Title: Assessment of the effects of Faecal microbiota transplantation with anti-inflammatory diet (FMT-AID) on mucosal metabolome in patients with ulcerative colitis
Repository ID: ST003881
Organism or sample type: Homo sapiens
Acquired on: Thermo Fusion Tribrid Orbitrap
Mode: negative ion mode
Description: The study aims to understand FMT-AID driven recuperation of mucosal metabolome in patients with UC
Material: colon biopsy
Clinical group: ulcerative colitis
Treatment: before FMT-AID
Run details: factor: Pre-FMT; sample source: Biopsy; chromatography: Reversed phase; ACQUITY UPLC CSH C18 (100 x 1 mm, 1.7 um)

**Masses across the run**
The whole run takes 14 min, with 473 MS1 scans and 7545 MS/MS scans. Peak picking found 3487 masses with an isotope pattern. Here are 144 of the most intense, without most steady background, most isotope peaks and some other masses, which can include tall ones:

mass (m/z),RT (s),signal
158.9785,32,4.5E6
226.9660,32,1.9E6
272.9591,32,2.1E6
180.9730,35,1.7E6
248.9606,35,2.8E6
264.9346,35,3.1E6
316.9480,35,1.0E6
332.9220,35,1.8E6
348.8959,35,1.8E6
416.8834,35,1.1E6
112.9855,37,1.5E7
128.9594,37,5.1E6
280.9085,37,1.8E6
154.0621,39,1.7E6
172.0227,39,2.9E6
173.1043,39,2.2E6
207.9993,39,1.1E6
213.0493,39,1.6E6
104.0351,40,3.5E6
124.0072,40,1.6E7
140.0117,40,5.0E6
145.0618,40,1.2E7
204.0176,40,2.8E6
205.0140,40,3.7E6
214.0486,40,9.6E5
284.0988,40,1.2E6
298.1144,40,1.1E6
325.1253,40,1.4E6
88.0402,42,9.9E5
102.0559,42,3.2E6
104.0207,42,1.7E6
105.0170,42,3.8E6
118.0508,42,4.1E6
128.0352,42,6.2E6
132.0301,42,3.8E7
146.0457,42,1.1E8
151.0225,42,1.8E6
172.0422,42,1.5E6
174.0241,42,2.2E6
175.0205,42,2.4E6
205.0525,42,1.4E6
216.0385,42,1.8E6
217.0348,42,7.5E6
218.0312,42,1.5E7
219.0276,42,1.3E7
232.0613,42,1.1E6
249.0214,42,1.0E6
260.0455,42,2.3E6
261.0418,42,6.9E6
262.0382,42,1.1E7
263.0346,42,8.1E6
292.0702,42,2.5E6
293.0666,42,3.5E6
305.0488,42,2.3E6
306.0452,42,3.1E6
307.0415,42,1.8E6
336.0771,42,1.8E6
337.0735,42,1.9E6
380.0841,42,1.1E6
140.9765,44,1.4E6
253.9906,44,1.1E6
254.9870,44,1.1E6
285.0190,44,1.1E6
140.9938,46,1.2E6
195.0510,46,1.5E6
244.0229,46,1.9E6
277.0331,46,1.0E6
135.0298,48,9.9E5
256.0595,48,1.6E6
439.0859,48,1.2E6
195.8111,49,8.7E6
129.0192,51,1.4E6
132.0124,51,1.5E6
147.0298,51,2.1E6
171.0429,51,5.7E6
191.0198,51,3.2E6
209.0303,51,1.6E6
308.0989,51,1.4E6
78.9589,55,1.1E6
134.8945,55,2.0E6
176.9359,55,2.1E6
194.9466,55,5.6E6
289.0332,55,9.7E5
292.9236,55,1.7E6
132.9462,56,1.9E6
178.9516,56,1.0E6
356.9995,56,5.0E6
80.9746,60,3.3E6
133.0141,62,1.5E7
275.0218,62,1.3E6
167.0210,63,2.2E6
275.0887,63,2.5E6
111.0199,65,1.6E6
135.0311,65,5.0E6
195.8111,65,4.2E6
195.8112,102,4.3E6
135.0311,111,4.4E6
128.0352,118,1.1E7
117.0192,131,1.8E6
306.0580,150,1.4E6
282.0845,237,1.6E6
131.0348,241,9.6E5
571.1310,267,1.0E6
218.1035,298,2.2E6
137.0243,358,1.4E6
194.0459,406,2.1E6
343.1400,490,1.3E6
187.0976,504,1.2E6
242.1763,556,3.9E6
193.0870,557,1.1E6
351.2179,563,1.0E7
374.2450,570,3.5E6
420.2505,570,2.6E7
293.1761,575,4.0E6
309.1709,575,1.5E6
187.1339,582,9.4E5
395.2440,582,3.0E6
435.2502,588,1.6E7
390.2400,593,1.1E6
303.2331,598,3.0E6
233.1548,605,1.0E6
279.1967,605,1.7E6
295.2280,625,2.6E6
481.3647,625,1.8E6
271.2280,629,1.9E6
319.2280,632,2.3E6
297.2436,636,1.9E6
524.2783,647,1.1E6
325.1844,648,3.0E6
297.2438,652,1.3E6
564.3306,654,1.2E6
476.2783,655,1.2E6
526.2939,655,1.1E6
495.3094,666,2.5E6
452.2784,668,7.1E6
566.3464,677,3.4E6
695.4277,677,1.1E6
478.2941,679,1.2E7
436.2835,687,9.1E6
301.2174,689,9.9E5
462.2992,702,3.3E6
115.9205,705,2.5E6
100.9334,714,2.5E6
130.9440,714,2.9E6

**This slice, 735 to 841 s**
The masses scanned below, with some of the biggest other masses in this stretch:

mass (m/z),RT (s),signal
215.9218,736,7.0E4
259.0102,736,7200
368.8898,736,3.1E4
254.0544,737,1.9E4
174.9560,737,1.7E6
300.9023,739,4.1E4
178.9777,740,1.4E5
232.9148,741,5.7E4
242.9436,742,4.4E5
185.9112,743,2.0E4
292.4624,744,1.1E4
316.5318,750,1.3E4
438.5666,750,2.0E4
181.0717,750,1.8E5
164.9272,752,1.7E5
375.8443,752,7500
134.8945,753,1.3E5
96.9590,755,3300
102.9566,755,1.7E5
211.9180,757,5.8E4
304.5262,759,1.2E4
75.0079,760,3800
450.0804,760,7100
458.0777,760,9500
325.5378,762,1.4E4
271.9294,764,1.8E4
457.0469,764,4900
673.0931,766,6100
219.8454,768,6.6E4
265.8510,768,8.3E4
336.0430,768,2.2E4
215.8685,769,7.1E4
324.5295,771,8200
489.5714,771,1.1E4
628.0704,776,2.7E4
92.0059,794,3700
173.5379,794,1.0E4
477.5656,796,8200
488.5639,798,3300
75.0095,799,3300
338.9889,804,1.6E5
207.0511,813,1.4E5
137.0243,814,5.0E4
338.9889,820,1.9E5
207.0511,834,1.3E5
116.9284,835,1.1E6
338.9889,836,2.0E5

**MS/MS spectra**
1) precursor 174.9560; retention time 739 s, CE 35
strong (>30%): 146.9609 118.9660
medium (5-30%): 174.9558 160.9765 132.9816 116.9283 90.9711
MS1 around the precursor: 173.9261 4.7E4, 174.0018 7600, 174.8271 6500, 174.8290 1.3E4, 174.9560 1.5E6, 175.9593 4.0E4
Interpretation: Reads as calcium adduct ion (CaC3H3O6-). Confidence 0.89.

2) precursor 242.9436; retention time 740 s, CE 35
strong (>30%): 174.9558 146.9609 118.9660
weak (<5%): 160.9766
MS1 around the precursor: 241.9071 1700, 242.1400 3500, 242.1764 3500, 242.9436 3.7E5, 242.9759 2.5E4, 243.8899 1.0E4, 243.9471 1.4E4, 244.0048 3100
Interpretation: Reads as inorganic or metal-containing ion. Confidence 0.80.

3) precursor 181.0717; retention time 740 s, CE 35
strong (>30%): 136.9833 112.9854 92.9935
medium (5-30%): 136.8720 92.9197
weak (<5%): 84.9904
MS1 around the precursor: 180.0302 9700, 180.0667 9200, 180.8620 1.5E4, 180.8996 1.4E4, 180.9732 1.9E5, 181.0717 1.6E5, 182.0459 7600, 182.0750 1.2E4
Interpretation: Best ion formula, uncertain: C6H13O6-. Much of the strong signal is not assigned to this ion. The spectrum may be mixed.

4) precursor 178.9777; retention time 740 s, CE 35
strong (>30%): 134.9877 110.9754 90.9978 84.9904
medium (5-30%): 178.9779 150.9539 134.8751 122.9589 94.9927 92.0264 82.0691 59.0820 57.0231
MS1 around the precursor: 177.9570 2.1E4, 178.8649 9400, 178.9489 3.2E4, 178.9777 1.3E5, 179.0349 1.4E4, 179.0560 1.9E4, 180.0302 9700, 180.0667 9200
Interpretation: Reads as inorganic or metal-containing ion. Confidence 0.80.

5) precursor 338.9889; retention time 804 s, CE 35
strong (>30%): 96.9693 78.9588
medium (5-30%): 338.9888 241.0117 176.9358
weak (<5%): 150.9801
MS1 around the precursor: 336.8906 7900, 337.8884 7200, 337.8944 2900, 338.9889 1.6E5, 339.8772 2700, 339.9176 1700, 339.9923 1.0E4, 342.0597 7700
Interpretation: C6H13O12P2-; most likely C6H14O12P2 as [M-H]-. No structure assigned. Confidence 0.99. Class: Organooxygen compounds.
Peak formulas, by exact mass: 78.9588: O3P- | 96.9693: H2O4P- | 150.9801: C3H4O5P- | 241.0117: C6H10O8P- (loss of H3PO4) | 338.9888: precursor

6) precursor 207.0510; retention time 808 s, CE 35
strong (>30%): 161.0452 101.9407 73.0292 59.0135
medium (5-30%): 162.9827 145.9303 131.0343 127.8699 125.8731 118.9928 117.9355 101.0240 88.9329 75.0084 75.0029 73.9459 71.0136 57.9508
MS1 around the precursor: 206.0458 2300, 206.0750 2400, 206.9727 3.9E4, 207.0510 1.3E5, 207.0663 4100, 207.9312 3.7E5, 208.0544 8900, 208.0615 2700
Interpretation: The ion is C7H11O7-. Confidence 0.99.
Peak formulas, by exact mass: 59.0135: C2H3O2- | 71.0136: C3H3O2- | 73.0292: C3H5O2- | 75.0084: C2H3O3- | 101.0240: C4H5O3- | 131.0343: C5H7O4- (loss of C2H4O3) | 161.0452: C6H9O5- (loss of CH2O2)

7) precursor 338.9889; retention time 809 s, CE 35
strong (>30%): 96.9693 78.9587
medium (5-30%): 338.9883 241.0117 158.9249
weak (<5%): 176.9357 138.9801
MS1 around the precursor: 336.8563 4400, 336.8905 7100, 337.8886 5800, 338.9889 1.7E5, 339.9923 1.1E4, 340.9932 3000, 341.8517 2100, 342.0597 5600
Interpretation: C6H13O12P2-; most likely C6H14O12P2 as [M-H]-. No structure assigned. Confidence 0.99. Class: Organooxygen compounds.
Peak formulas, by exact mass: 78.9587: O3P- | 96.9693: H2O4P- | 138.9801: C2H4O5P- | 241.0117: C6H10O8P- (loss of H3PO4) | 338.9883: precursor

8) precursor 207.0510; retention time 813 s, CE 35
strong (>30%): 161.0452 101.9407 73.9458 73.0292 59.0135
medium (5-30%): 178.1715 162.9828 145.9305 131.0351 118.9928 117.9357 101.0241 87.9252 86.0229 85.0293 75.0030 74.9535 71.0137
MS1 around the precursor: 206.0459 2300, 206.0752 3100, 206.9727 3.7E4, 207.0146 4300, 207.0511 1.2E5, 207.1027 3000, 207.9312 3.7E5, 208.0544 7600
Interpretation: The ion is C7H11O7-. Confidence 0.99.
Peak formulas, by exact mass: 59.0135: C2H3O2- | 71.0137: C3H3O2- | 73.0292: C3H5O2- | 85.0293: C4H5O2- | 101.0241: C4H5O3- | 131.0351: C5H7O4- (loss of C2H4O3) | 161.0452: C6H9O5- (loss of CH2O2)

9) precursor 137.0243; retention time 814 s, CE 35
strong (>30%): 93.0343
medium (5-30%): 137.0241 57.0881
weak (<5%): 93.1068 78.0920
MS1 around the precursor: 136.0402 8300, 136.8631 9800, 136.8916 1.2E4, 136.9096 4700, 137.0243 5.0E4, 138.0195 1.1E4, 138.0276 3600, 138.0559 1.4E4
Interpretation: C7H5O3-; most likely C7H6O3 as [M-H]-. No structure assigned. Confidence 0.98.
Possible structures for C7H6O3 [M-H]- (probability): 3-hydroxybenzoic acid, O=C(O)c1cccc(O)c1: 39% | Salicylic acid, O=C(O)c1ccccc1O: 11% | 4-Hydroxybenzoic acid, O=C(O)c1ccc(O)cc1: 4% | something else: 46%
Peak formulas, by exact mass: 93.0343: C6H5O- (loss of CO2) | 137.0241: precursor

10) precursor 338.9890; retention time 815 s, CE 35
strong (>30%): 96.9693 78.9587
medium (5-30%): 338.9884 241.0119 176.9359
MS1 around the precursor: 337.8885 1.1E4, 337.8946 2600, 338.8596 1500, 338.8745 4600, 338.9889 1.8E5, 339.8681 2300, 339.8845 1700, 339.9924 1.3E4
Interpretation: C6H13O12P2-; most likely C6H14O12P2 as [M-H]-. No structure assigned. Confidence 0.99. Class: Organooxygen compounds.
Peak formulas, by exact mass: 78.9587: O3P- | 96.9693: H2O4P- | 241.0119: C6H10O8P- (loss of H3PO4) | 338.9884: precursor

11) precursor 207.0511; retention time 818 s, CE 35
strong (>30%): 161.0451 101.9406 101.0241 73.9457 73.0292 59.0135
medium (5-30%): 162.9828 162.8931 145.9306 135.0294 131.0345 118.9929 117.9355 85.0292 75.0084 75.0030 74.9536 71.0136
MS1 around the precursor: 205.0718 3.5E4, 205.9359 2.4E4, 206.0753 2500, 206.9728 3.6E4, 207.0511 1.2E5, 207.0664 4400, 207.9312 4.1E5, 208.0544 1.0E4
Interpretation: The ion is C7H11O7-. Confidence 0.99.
Peak formulas, by exact mass: 59.0135: C2H3O2- | 71.0136: C3H3O2- | 73.0292: C3H5O2- | 75.0084: C2H3O3- | 85.0292: C4H5O2- | 101.0241: C4H5O3- | 131.0345: C5H7O4- (loss of C2H4O3) | 135.0294: C4H7O5- (loss of C3H4O2) | 161.0451: C6H9O5- (loss of CH2O2)

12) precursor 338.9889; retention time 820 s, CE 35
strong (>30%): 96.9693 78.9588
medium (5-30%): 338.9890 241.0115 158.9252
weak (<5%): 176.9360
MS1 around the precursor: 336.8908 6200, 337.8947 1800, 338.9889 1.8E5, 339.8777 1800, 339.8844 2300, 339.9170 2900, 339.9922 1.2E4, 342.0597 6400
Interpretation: C6H13O12P2-; most likely C6H14O12P2 as [M-H]-. No structure assigned. Confidence 0.99. Class: Organooxygen compounds.
Peak formulas, by exact mass: 78.9588: O3P- | 96.9693: H2O4P- | 241.0115: C6H10O8P- (loss of H3PO4) | 338.9890: precursor

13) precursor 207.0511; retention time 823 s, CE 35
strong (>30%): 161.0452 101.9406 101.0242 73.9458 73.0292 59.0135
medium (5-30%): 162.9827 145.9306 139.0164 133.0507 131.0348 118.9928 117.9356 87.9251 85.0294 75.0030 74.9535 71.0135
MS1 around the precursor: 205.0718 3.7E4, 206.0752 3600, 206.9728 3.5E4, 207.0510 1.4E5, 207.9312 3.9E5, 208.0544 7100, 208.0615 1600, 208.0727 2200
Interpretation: The ion is C7H11O7-. Confidence 0.99.
Peak formulas, by exact mass: 59.0135: C2H3O2- | 71.0135: C3H3O2- | 73.0292: C3H5O2- | 85.0294: C4H5O2- | 101.0242: C4H5O3- | 131.0348: C5H7O4- (loss of C2H4O3) | 133.0507: C5H9O4- (loss of C2H2O3) | 161.0452: C6H9O5- (loss of CH2O2)

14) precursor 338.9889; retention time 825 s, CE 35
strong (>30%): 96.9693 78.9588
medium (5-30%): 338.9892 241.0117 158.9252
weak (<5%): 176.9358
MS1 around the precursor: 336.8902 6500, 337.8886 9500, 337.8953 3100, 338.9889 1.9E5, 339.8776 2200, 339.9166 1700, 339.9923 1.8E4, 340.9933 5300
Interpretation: C6H13O12P2-; most likely C6H14O12P2 as [M-H]-. No structure assigned. Confidence 0.99. Class: Organooxygen compounds.
Peak formulas, by exact mass: 78.9588: O3P- | 96.9693: H2O4P- | 241.0117: C6H10O8P- (loss of H3PO4) | 338.9892: precursor

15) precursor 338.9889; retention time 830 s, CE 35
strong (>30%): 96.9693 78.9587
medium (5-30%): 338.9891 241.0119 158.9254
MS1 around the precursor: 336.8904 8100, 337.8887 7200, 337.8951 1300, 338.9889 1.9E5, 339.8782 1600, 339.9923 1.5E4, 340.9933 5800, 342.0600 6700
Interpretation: C6H13O12P2-; most likely C6H14O12P2 as [M-H]-. No structure assigned. Confidence 0.99. Class: Organooxygen compounds.
Peak formulas, by exact mass: 78.9587: O3P- | 96.9693: H2O4P- | 241.0119: C6H10O8P- (loss of H3PO4) | 338.9891: precursor

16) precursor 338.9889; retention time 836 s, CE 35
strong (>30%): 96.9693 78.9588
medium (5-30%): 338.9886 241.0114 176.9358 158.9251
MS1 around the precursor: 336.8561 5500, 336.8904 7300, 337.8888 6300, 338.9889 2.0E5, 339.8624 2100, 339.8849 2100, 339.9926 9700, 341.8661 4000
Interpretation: C6H13O12P2-; most likely C6H14O12P2 as [M-H]-. No structure assigned. Confidence 0.99. Class: Organooxygen compounds.
Peak formulas, by exact mass: 78.9588: O3P- | 96.9693: H2O4P- | 241.0114: C6H10O8P- (loss of H3PO4) | 338.9886: precursor

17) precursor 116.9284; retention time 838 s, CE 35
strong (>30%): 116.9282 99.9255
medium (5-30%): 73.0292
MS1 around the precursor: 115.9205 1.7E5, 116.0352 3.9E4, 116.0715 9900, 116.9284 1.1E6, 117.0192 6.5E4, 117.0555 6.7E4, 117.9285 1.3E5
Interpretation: Reads as inorganic or metal-containing ion. Confidence 0.65.

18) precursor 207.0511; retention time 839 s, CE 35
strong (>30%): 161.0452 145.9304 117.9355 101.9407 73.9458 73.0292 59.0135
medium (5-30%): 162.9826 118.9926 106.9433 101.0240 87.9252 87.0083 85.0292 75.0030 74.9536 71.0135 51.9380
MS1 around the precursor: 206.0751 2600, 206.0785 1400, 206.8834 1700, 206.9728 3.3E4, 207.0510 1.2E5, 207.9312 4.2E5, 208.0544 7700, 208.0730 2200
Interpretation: The ion is C7H11O7-. Confidence 1.00.
Peak formulas, by exact mass: 59.0135: C2H3O2- | 71.0135: C3H3O2- | 73.0292: C3H5O2- | 85.0292: C4H5O2- | 87.0083: C3H3O3- | 101.0240: C4H5O3- | 161.0452: C6H9O5- (loss of CH2O2)

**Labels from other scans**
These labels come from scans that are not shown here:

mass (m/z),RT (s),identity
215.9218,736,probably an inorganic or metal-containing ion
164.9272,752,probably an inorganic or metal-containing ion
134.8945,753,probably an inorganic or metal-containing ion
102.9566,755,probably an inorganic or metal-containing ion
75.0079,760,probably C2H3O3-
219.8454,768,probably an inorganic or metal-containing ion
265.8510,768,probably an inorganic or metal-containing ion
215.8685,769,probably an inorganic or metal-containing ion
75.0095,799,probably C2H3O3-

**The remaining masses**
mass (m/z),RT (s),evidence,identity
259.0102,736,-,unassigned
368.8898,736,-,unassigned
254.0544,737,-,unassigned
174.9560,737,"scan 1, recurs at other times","probably a calcium adduct ion (perhaps background, or a peak's tail)"
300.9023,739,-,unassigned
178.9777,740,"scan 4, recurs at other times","probably an inorganic or metal-containing ion (perhaps background, or a peak's tail)"
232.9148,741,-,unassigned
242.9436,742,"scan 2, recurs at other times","probably an inorganic or metal-containing ion (perhaps background, or a peak's tail)"
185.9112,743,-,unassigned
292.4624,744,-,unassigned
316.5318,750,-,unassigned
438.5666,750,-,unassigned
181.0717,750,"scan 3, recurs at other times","tentatively C6H13O6- (the spectrum may be mixed) (perhaps background, or a peak's tail)"
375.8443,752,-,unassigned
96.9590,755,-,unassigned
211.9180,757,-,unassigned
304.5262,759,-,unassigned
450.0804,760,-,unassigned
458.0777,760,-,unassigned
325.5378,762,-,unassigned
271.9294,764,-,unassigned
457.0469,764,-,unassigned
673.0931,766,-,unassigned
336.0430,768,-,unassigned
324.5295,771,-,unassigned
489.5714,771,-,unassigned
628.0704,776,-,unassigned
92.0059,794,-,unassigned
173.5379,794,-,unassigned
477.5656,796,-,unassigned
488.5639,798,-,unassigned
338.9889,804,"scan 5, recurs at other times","probably C6H14O12P2 [M-H]- (perhaps background, or a peak's tail)"
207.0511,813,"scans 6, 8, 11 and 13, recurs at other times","C7H11O7- (perhaps background, or a peak's tail)"
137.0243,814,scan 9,probably C7H6O3 [M-H]-
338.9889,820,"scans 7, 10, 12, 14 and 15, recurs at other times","probably C6H14O12P2 [M-H]- (perhaps background, or a peak's tail)"
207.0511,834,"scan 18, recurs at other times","C7H11O7- (perhaps background, or a peak's tail)"
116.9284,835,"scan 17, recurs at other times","probably an inorganic or metal-containing ion (perhaps background, or a peak's tail)"
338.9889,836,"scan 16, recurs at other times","probably C6H14O12P2 [M-H]- (perhaps background, or a peak's tail)"